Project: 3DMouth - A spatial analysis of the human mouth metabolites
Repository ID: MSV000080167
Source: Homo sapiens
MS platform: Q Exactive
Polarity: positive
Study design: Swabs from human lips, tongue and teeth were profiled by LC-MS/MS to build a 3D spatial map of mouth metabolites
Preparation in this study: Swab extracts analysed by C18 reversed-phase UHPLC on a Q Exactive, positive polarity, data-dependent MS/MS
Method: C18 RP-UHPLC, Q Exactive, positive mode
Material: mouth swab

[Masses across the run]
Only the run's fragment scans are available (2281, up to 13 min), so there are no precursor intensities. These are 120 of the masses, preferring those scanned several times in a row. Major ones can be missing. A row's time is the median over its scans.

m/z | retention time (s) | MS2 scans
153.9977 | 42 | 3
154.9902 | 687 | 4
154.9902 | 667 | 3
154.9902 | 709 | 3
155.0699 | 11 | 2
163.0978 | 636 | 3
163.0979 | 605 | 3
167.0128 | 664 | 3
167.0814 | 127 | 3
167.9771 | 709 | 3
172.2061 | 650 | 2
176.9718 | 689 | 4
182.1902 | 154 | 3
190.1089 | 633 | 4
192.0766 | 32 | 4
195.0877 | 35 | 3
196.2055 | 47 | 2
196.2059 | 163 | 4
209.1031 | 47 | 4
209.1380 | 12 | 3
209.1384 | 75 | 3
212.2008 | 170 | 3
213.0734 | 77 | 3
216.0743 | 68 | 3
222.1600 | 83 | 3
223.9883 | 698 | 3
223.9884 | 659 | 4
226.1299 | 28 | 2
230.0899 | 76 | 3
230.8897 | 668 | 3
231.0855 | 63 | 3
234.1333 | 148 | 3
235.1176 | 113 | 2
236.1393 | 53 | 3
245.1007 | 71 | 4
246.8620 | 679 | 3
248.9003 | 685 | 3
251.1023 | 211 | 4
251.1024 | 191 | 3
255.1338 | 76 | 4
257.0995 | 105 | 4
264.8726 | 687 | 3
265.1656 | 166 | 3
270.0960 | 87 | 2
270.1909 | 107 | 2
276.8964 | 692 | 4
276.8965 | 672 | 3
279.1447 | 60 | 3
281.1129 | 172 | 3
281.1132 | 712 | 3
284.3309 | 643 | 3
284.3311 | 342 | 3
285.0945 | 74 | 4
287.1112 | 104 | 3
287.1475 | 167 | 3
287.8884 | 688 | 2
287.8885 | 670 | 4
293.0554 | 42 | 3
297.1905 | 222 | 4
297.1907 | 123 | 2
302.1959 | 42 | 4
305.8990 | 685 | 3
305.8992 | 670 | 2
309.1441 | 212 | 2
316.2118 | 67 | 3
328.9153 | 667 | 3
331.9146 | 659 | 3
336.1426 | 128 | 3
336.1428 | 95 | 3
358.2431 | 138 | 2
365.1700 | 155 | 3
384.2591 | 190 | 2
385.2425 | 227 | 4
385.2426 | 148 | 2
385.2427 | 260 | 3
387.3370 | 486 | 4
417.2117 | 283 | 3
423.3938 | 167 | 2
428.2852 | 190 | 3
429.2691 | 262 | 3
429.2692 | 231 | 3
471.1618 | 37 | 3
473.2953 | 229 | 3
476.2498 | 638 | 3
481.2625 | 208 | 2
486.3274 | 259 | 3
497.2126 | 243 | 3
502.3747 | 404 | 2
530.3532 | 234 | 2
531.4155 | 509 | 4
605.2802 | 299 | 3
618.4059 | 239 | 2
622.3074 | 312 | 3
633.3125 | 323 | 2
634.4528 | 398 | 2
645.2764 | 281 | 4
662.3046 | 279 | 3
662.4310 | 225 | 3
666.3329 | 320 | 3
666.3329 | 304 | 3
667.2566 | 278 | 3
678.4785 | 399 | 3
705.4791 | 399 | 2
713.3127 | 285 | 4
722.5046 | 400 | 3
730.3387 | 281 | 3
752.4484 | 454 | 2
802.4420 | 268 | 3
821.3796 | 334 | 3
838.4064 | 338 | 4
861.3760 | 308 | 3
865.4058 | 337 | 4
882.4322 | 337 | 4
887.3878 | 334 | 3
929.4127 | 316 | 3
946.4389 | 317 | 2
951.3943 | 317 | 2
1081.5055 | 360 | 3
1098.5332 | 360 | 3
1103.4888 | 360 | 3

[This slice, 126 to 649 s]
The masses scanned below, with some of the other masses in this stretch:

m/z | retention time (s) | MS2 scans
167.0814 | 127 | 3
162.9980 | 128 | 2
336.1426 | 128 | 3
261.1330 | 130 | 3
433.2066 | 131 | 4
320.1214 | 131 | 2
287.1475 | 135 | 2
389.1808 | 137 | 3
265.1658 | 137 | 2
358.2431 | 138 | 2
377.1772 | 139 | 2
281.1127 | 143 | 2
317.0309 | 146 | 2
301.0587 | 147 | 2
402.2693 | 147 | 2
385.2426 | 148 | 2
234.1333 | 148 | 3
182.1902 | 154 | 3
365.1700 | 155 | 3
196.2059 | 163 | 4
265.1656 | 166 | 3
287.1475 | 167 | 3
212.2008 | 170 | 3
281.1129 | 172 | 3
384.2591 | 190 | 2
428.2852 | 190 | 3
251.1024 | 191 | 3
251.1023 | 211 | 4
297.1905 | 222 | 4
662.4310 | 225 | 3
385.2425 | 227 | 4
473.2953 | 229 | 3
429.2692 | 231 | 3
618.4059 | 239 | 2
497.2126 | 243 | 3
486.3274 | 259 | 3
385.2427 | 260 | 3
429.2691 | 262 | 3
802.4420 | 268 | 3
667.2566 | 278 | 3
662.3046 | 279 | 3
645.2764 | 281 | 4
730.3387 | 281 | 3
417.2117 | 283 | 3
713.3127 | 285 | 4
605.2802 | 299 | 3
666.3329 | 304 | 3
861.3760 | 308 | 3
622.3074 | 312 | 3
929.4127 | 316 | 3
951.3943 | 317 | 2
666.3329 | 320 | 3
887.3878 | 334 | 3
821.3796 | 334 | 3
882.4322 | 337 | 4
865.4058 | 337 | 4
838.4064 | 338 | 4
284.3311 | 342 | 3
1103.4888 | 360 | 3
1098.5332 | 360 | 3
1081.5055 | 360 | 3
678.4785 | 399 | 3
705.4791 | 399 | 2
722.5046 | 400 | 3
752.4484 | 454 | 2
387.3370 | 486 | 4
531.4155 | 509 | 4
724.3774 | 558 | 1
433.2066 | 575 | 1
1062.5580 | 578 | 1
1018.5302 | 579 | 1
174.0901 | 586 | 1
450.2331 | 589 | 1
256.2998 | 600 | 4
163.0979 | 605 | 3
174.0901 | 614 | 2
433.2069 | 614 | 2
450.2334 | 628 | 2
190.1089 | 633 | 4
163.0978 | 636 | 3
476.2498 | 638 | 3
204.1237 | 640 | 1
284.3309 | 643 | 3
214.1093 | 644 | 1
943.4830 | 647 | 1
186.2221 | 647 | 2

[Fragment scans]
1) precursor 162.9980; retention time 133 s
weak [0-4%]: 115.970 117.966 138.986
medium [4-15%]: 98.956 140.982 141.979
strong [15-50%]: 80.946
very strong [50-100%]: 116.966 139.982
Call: Likely inorganic or metal-containing ion.

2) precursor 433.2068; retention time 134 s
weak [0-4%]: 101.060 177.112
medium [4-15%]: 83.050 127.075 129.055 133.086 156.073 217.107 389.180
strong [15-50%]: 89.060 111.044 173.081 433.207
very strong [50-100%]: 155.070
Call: Assigned product ions: 217.107 C10H17O5+, 111.044 C6H7O2+, 89.060 C4H9O2+. [M+H]+ of C20H32O10; best candidate, uncertain: 1,4,7,14,17,20-hexaoxacyclohexacosane-8,13,21,26-tetrone, O=C1CCCCC(=O)OCCOCCOC(=O)CCCCC(=O)OCCOCCO1. Likely class: Carboxylic acids and derivatives.
Possible structures for C20H32O10 [M+H]+ (probability): 1,4,7,14,17,20-hexaoxacyclohexacosane-8,13,21,26-tetrone, O=C1CCCCC(=O)OCCOCCOC(=O)CCCCC(=O)OCCOCCO1: 66%; something else: 34%

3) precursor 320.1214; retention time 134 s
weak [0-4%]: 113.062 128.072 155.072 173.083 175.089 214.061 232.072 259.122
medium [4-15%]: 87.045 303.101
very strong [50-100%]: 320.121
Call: Ion C13H19N3NaO5+, likely [M+Na]+ of C13H19N3O5; structure open. A better scan would help confirm this.

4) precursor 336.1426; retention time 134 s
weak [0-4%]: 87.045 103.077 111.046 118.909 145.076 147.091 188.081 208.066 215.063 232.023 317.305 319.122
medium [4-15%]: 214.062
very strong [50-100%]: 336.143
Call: Tentative composition C16H19N5NaO2+. Another ion of the same compound would help confirm this.

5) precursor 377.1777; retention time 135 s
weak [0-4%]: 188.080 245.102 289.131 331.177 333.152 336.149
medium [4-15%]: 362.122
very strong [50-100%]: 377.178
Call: Ion formula C15H30NaO9+; adduct and structure open. Another ion of the same compound would help confirm this.

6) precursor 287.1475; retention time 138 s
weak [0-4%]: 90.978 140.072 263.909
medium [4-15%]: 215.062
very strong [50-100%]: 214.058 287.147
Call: Tentative composition C13H20N4NaO2+. Another ion of the same compound would help confirm this.

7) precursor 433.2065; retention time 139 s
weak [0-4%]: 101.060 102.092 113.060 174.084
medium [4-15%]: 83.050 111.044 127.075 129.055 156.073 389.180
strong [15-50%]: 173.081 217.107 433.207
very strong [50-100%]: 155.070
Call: Peaks explained: 217.107 C10H17O5+, 111.044 C6H7O2+. [M+H]+ of C20H32O10; best candidate, uncertain: 1,4,7,14,17,20-hexaoxacyclohexacosane-8,13,21,26-tetrone, O=C1CCCCC(=O)OCCOCCOC(=O)CCCCC(=O)OCCOCCO1. Likely class: Carboxylic acids and derivatives.
Possible structures for C20H32O10 [M+H]+ (probability): 1,4,7,14,17,20-hexaoxacyclohexacosane-8,13,21,26-tetrone, O=C1CCCCC(=O)OCCOCCOC(=O)CCCCC(=O)OCCOCCO1: 67%; something else: 33%

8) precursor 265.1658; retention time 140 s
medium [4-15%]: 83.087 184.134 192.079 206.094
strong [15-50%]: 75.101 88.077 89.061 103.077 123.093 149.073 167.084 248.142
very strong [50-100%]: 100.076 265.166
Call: Neutral losses: C3H9N to 206.094. Fragment formulas: 167.084 C8H11N2O2+, 123.093 C7H11N2+, 103.077 C5H11O2+, 100.076 C5H10NO+. Ion C13H21N4O2+, likely [M+H]+ of C13H20N4O2; structure open.

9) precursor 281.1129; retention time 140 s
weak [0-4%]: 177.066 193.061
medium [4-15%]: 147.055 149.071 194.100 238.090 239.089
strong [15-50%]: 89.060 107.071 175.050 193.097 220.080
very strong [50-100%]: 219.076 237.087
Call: Tentative composition C13H17N2O5+. Another ion of the same compound would help confirm this.

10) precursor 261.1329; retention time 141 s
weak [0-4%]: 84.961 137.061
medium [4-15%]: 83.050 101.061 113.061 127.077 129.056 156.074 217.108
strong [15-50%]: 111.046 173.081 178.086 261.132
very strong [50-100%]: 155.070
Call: Probably not a sample metabolite as such: magnesium adduct ion, MgC12H19N3O2+.

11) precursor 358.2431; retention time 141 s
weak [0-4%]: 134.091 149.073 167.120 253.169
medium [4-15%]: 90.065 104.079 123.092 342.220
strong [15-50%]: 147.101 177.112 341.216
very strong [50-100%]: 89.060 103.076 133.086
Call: Neutral losses: NH3 to 341.216. Fragment formulas: 147.101 C7H15O3+, 103.076 C5H11O2+, 89.060 C4H9O2+. [M+NH4]+ of C15H32O8, probably COCCOCCOCCOCCOCCOCCOCCO. Likely class: Organooxygen compounds.
Possible structures for C15H32O8 [M+NH4]+ (probability): COCCOCCOCCOCCOCCOCCOCCO: 76%; something else: 24%

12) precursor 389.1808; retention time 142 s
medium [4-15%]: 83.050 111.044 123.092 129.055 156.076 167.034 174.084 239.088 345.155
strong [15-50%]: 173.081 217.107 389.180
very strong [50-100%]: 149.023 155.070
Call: Fragment formulas: 217.107 C10H17O5+, 149.023 C8H5O3+, 111.044 C6H7O2+. [M+H]+ of C18H28O9; best candidate, uncertain: 1,4,7,14,17-pentaoxacyclotricosane-8,13,18,23-tetrone, O=C1CCCCC(=O)OCCOC(=O)CCCCC(=O)OCCOCCO1.
Possible structures for C18H28O9 [M+H]+ (probability): 1,4,7,14,17-pentaoxacyclotricosane-8,13,18,23-tetrone, O=C1CCCCC(=O)OCCOC(=O)CCCCC(=O)OCCOCCO1: 65%; something else: 35%

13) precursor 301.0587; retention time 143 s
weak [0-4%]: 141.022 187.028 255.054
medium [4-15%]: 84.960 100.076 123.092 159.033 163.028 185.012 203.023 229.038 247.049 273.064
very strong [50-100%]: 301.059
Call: Likely metal adduct ion.

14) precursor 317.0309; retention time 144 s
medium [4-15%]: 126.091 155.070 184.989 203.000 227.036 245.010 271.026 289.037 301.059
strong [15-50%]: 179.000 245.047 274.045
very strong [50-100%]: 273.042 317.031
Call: Neutral losses: CO2 to 273.042, CH2O2 to 271.026, C5H8O4 to 184.989. Tentative formulas, best first: C12H13O8S+ 0.43. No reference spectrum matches.

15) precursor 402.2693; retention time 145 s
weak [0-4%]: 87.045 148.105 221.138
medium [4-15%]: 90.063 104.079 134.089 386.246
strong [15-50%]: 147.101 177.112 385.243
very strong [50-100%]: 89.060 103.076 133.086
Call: Neutral losses: NH3 to 385.243. Fragment formulas: 103.076 C5H11O2+, 89.060 C4H9O2+. [M+NH4]+ of C17H36O9, probably COCCOCCOCCOCCOCCOCCOCCOCCO. Likely class: Organooxygen compounds.
Possible structures for C17H36O9 [M+NH4]+ (probability): COCCOCCOCCOCCOCCOCCOCCOCCO: 77%; something else: 23%

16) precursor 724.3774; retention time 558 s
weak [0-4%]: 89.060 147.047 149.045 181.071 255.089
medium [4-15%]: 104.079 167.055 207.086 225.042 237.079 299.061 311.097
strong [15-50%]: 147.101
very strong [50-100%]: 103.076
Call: Tentative formulas, best first: C33H58NO16+ 0.18. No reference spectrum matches.

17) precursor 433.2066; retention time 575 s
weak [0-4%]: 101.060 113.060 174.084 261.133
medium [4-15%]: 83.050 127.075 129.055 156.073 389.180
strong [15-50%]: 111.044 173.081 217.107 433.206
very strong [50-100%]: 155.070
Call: Fragments: 389.180 C18H29O9+, 217.107 C10H17O5+, 129.055 C6H9O3+, 127.075 C7H11O2+, 111.044 C6H7O2+, 83.050 C5H7O+. [M+H]+ of C20H32O10; best candidate, uncertain: 1,4,7,14,17,20-hexaoxacyclohexacosane-8,13,21,26-tetrone, O=C1CCCCC(=O)OCCOCCOC(=O)CCCCC(=O)OCCOCCO1. Likely class: Carboxylic acids and derivatives.
Possible structures for C20H32O10 [M+H]+ (probability): 1,4,7,14,17,20-hexaoxacyclohexacosane-8,13,21,26-tetrone, O=C1CCCCC(=O)OCCOCCOC(=O)CCCCC(=O)OCCOCCO1: 67%; something else: 33%

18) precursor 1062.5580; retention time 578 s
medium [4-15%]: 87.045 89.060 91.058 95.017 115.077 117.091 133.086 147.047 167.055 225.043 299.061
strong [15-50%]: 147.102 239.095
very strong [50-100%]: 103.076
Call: Low-mass fragments fit 89.060 C4H9O2+, 87.045 C4H7O2+. No formula scored well. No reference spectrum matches.

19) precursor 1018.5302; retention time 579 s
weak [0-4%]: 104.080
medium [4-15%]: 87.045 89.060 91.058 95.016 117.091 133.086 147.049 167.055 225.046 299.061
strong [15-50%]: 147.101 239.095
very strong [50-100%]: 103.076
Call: Low-mass fragments fit 89.060 C4H9O2+, 87.045 C4H7O2+. No formula scored well. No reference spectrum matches.

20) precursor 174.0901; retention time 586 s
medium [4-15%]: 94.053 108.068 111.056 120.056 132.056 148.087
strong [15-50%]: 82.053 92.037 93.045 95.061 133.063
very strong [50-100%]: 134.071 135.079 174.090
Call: No formula scored well. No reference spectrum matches.

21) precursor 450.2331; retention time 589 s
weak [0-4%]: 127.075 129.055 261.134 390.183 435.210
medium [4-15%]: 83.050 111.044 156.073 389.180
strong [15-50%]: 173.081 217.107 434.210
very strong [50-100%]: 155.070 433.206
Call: Neutral losses: NH3 to 433.206. Fragments: 433.206 C20H33O10+, 217.107 C10H17O5+. [M+NH4]+ of C20H32O10, probably 1,4,7,14,17,20-hexaoxacyclohexacosane-8,13,21,26-tetrone, O=C1CCCCC(=O)OCCOCCOC(=O)CCCCC(=O)OCCOCCO1. Likely class: Carboxylic acids and derivatives.
Possible structures for C20H32O10 [M+NH4]+ (probability): 1,4,7,14,17,20-hexaoxacyclohexacosane-8,13,21,26-tetrone, O=C1CCCCC(=O)OCCOCCOC(=O)CCCCC(=O)OCCOCCO1: 74%; something else: 26%

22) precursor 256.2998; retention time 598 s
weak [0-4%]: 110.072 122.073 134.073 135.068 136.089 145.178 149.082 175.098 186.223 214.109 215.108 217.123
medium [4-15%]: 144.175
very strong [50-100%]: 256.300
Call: Ion formula C17H38N+; adduct and structure open. Likely class: Organonitrogen compounds. A better scan would help confirm this.

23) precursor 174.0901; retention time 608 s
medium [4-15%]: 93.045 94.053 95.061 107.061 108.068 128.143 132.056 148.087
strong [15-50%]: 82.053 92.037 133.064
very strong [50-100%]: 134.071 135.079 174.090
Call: No formula scored well. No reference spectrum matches.

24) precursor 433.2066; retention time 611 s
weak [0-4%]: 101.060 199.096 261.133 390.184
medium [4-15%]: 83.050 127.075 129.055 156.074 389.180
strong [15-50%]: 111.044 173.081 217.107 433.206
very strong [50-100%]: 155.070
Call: Assigned ions: 389.180 C18H29O9+, 217.107 C10H17O5+, 111.044 C6H7O2+. [M+H]+ of C20H32O10; best candidate, uncertain: 1,4,7,14,17,20-hexaoxacyclohexacosane-8,13,21,26-tetrone, O=C1CCCCC(=O)OCCOCCOC(=O)CCCCC(=O)OCCOCCO1. Likely class: Carboxylic acids and derivatives.
Possible structures for C20H32O10 [M+H]+ (probability): 1,4,7,14,17,20-hexaoxacyclohexacosane-8,13,21,26-tetrone, O=C1CCCCC(=O)OCCOCCOC(=O)CCCCC(=O)OCCOCCO1: 67%; something else: 33%

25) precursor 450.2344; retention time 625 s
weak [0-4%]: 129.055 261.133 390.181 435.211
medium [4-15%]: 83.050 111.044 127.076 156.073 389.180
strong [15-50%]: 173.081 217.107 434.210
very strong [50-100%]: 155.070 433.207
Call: Neutral losses: NH3 to 433.207. Assigned product ions: 433.207 C20H33O10+, 389.180 C18H29O9+, 217.107 C10H17O5+, 111.044 C6H7O2+. [M+NH4]+ of C20H32O10, probably 1,4,7,14,17,20-hexaoxacyclohexacosane-8,13,21,26-tetrone, O=C1CCCCC(=O)OCCOCCOC(=O)CCCCC(=O)OCCOCCO1. Likely class: Carboxylic acids and derivatives.
Possible structures for C20H32O10 [M+NH4]+ (probability): 1,4,7,14,17,20-hexaoxacyclohexacosane-8,13,21,26-tetrone, O=C1CCCCC(=O)OCCOCCOC(=O)CCCCC(=O)OCCOCCO1: 74%; something else: 26%

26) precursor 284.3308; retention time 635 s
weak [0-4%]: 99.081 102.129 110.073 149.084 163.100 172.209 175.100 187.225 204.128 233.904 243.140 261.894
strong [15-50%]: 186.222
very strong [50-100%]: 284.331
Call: Tentative composition C19H42N+. A better scan would help confirm this.

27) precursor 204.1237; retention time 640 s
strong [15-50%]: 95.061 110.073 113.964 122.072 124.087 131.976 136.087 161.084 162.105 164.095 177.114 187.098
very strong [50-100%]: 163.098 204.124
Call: Neutral losses: NH3 to 187.098, HCN to 177.114. Ion formula C10H14N5+; adduct and structure open. A better scan would help confirm this.

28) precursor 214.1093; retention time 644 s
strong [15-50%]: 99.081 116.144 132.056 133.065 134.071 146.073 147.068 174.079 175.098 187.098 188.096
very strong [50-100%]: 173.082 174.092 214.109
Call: Neutral losses: HCN to 187.098. Ion formula C11H12N5+; adduct and structure open. A better scan would help confirm this.

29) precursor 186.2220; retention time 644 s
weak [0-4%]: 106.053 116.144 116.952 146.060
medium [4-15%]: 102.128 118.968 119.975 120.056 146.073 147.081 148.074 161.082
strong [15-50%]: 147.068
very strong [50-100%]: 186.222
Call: Fragment formulas: 116.144 C7H18N+, 102.128 C6H16N+. Tentative composition C12H28N+. May be an in-source fragment.

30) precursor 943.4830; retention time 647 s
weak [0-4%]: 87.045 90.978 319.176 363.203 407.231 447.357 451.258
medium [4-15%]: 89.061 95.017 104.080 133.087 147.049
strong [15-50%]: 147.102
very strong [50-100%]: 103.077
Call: Low-mass fragments fit 103.077 C5H11O2+, 89.061 C4H9O2+. No formula scored well. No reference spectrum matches.

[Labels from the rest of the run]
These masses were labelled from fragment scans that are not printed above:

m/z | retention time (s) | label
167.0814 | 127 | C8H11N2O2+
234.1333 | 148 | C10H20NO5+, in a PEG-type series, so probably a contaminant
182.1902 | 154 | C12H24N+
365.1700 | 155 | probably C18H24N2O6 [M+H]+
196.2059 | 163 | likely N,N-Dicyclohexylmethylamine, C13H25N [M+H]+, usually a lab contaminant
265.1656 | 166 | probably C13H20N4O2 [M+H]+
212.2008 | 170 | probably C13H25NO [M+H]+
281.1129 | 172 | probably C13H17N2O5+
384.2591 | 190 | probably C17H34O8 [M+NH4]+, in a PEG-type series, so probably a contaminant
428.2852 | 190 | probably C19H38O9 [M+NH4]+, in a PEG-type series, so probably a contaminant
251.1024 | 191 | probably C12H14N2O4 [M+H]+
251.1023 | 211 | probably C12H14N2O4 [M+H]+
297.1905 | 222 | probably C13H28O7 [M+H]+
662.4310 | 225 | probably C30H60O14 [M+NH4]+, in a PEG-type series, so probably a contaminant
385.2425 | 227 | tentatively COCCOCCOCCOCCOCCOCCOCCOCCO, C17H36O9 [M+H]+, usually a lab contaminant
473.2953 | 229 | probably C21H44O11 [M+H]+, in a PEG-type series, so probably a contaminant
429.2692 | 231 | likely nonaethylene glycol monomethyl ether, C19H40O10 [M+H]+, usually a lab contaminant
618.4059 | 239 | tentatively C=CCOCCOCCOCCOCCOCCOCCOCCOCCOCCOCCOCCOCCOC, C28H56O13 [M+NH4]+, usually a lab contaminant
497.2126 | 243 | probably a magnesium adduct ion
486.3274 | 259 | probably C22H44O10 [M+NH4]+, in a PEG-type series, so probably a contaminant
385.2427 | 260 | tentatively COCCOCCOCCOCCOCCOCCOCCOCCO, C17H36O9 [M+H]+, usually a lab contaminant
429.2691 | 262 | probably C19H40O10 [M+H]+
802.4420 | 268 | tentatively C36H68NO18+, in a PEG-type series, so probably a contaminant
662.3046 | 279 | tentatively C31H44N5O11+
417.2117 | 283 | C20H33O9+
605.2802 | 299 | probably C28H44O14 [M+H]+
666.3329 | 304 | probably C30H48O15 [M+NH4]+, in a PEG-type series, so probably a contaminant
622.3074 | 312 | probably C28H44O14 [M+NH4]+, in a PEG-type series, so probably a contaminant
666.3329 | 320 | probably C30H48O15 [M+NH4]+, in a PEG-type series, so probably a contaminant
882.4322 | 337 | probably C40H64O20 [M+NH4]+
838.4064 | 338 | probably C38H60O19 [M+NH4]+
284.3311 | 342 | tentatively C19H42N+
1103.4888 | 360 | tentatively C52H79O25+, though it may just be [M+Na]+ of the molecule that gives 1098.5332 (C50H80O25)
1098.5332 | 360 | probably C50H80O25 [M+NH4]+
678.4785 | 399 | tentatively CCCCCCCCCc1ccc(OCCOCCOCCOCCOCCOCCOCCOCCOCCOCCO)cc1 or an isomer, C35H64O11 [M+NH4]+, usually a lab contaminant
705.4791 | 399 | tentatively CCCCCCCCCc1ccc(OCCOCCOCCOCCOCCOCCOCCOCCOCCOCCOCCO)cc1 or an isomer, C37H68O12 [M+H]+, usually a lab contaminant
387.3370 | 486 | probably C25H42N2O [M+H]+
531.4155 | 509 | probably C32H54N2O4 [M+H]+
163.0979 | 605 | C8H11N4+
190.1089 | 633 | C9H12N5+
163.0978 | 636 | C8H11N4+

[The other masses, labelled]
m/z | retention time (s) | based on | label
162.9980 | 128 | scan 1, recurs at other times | probably an inorganic or metal-containing ion (perhaps background, or a peak's tail)
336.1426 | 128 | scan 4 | tentatively C16H19N5NaO2+
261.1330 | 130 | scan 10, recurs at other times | probably a magnesium adduct ion (perhaps background, or a peak's tail)
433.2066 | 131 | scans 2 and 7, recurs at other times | tentatively 1,4,7,14,17,20-hexaoxacyclohexacosane-8,13,21,26-tetrone, C20H32O10 [M+H]+, usually a lab contaminant (perhaps background, or a peak's tail)
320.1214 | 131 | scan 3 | probably C13H19N3O5 [M+Na]+
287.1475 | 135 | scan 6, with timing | probably [M+Na]+ of the molecule that gives 265.1658 (C13H20N4O2)
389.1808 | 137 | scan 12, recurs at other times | tentatively 1,4,7,14,17-pentaoxacyclotricosane-8,13,18,23-tetrone, C18H28O9 [M+H]+, usually a lab contaminant (perhaps background, or a peak's tail)
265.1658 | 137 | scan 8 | probably C13H20N4O2 [M+H]+
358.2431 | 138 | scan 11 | likely COCCOCCOCCOCCOCCOCCOCCO, C15H32O8 [M+NH4]+, usually a lab contaminant
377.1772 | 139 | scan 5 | probably C15H30NaO9+
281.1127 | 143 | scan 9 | tentatively C13H17N2O5+
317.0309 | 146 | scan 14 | unassigned
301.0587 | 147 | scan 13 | probably a metal adduct ion
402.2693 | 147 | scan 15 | likely COCCOCCOCCOCCOCCOCCOCCOCCO, C17H36O9 [M+NH4]+, usually a lab contaminant
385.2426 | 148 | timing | probably [M+H]+ of the molecule that gives 402.2693 (likely COCCOCCOCCOCCOCCOCCOCCOCCO), usually a lab contaminant
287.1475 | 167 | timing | probably [M+Na]+ of the molecule that gives 265.1656 (C13H20N4O2)
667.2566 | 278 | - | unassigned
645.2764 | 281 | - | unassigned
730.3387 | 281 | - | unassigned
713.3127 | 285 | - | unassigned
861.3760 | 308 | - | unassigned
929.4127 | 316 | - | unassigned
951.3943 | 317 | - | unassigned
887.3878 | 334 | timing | probably [M+Na]+ of the molecule that gives 882.4322 (C40H64O20)
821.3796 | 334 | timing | probably [M+H]+ of the molecule that gives 838.4064 (C38H60O19)
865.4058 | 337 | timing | probably [M+H]+ of the molecule that gives 882.4322 (C40H64O20)
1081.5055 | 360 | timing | probably [M+H]+ of the molecule that gives 1098.5332 (C50H80O25)
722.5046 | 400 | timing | probably [M+NH4]+ of the molecule that gives 705.4791 (C37H68O12), usually a lab contaminant
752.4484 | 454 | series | probably an ethoxylated polymer, in a series 44.026 Da apart in neutral mass
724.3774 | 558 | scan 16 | unassigned
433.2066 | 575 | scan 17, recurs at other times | tentatively 1,4,7,14,17,20-hexaoxacyclohexacosane-8,13,21,26-tetrone, C20H32O10 [M+H]+, usually a lab contaminant (perhaps background, or a peak's tail)
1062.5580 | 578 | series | probably an ethoxylated polymer, in a series 44.026 Da apart in neutral mass
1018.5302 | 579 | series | probably an ethoxylated polymer, in a series 44.026 Da apart in neutral mass
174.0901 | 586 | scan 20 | unassigned
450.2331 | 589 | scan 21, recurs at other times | likely 1,4,7,14,17,20-hexaoxacyclohexacosane-8,13,21,26-tetrone, C20H32O10 [M+NH4]+, usually a lab contaminant (perhaps background, or a peak's tail)
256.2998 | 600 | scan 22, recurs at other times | probably C17H38N+ (perhaps background, or a peak's tail)
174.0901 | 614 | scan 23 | unassigned
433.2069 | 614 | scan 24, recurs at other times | tentatively 1,4,7,14,17,20-hexaoxacyclohexacosane-8,13,21,26-tetrone, C20H32O10 [M+H]+, usually a lab contaminant (perhaps background, or a peak's tail)
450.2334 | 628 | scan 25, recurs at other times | likely 1,4,7,14,17,20-hexaoxacyclohexacosane-8,13,21,26-tetrone, C20H32O10 [M+NH4]+, usually a lab contaminant (perhaps background, or a peak's tail)
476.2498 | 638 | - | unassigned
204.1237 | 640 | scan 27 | probably C10H14N5+
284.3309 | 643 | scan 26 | tentatively C19H42N+
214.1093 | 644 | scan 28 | probably C11H12N5+
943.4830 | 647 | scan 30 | unassigned
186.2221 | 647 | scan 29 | tentatively C12H28N+

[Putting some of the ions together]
- At 137 s, 2 masses probably come from one molecule, C13H20N4O2: 265.1658 [M+H]+ and 287.1475 [M+Na]+.
- At 147 s, 2 masses probably come from one molecule, likely COCCOCCOCCOCCOCCOCCOCCOCCO (C17H36O9), usually a lab contaminant: 402.2693 [M+NH4]+ and 385.2426 [M+H]+.
- At 166 s, 2 masses probably come from one molecule, C13H20N4O2: 265.1656 [M+H]+ and 287.1475 [M+Na]+.
- At 337 s, 3 masses probably come from one molecule, C40H64O20: 882.4322 [M+NH4]+, 865.4058 [M+H]+ and 887.3878 [M+Na]+.
- At 338 s, 2 masses probably come from one molecule, C38H60O19: 838.4064 [M+NH4]+ and 821.3796 [M+H]+.
- At 360 s, 2 masses probably come from one molecule, C50H80O25: 1098.5332 [M+NH4]+ and 1081.5055 [M+H]+.
- At 399 s, 2 masses probably come from one molecule, tentatively CCCCCCCCCc1ccc(OCCOCCOCCOCCOCCOCCOCCOCCOCCOCCOCCO)cc1 or an isomer (C37H68O12), usually a lab contaminant: 705.4791 [M+H]+ and 722.5046 [M+NH4]+.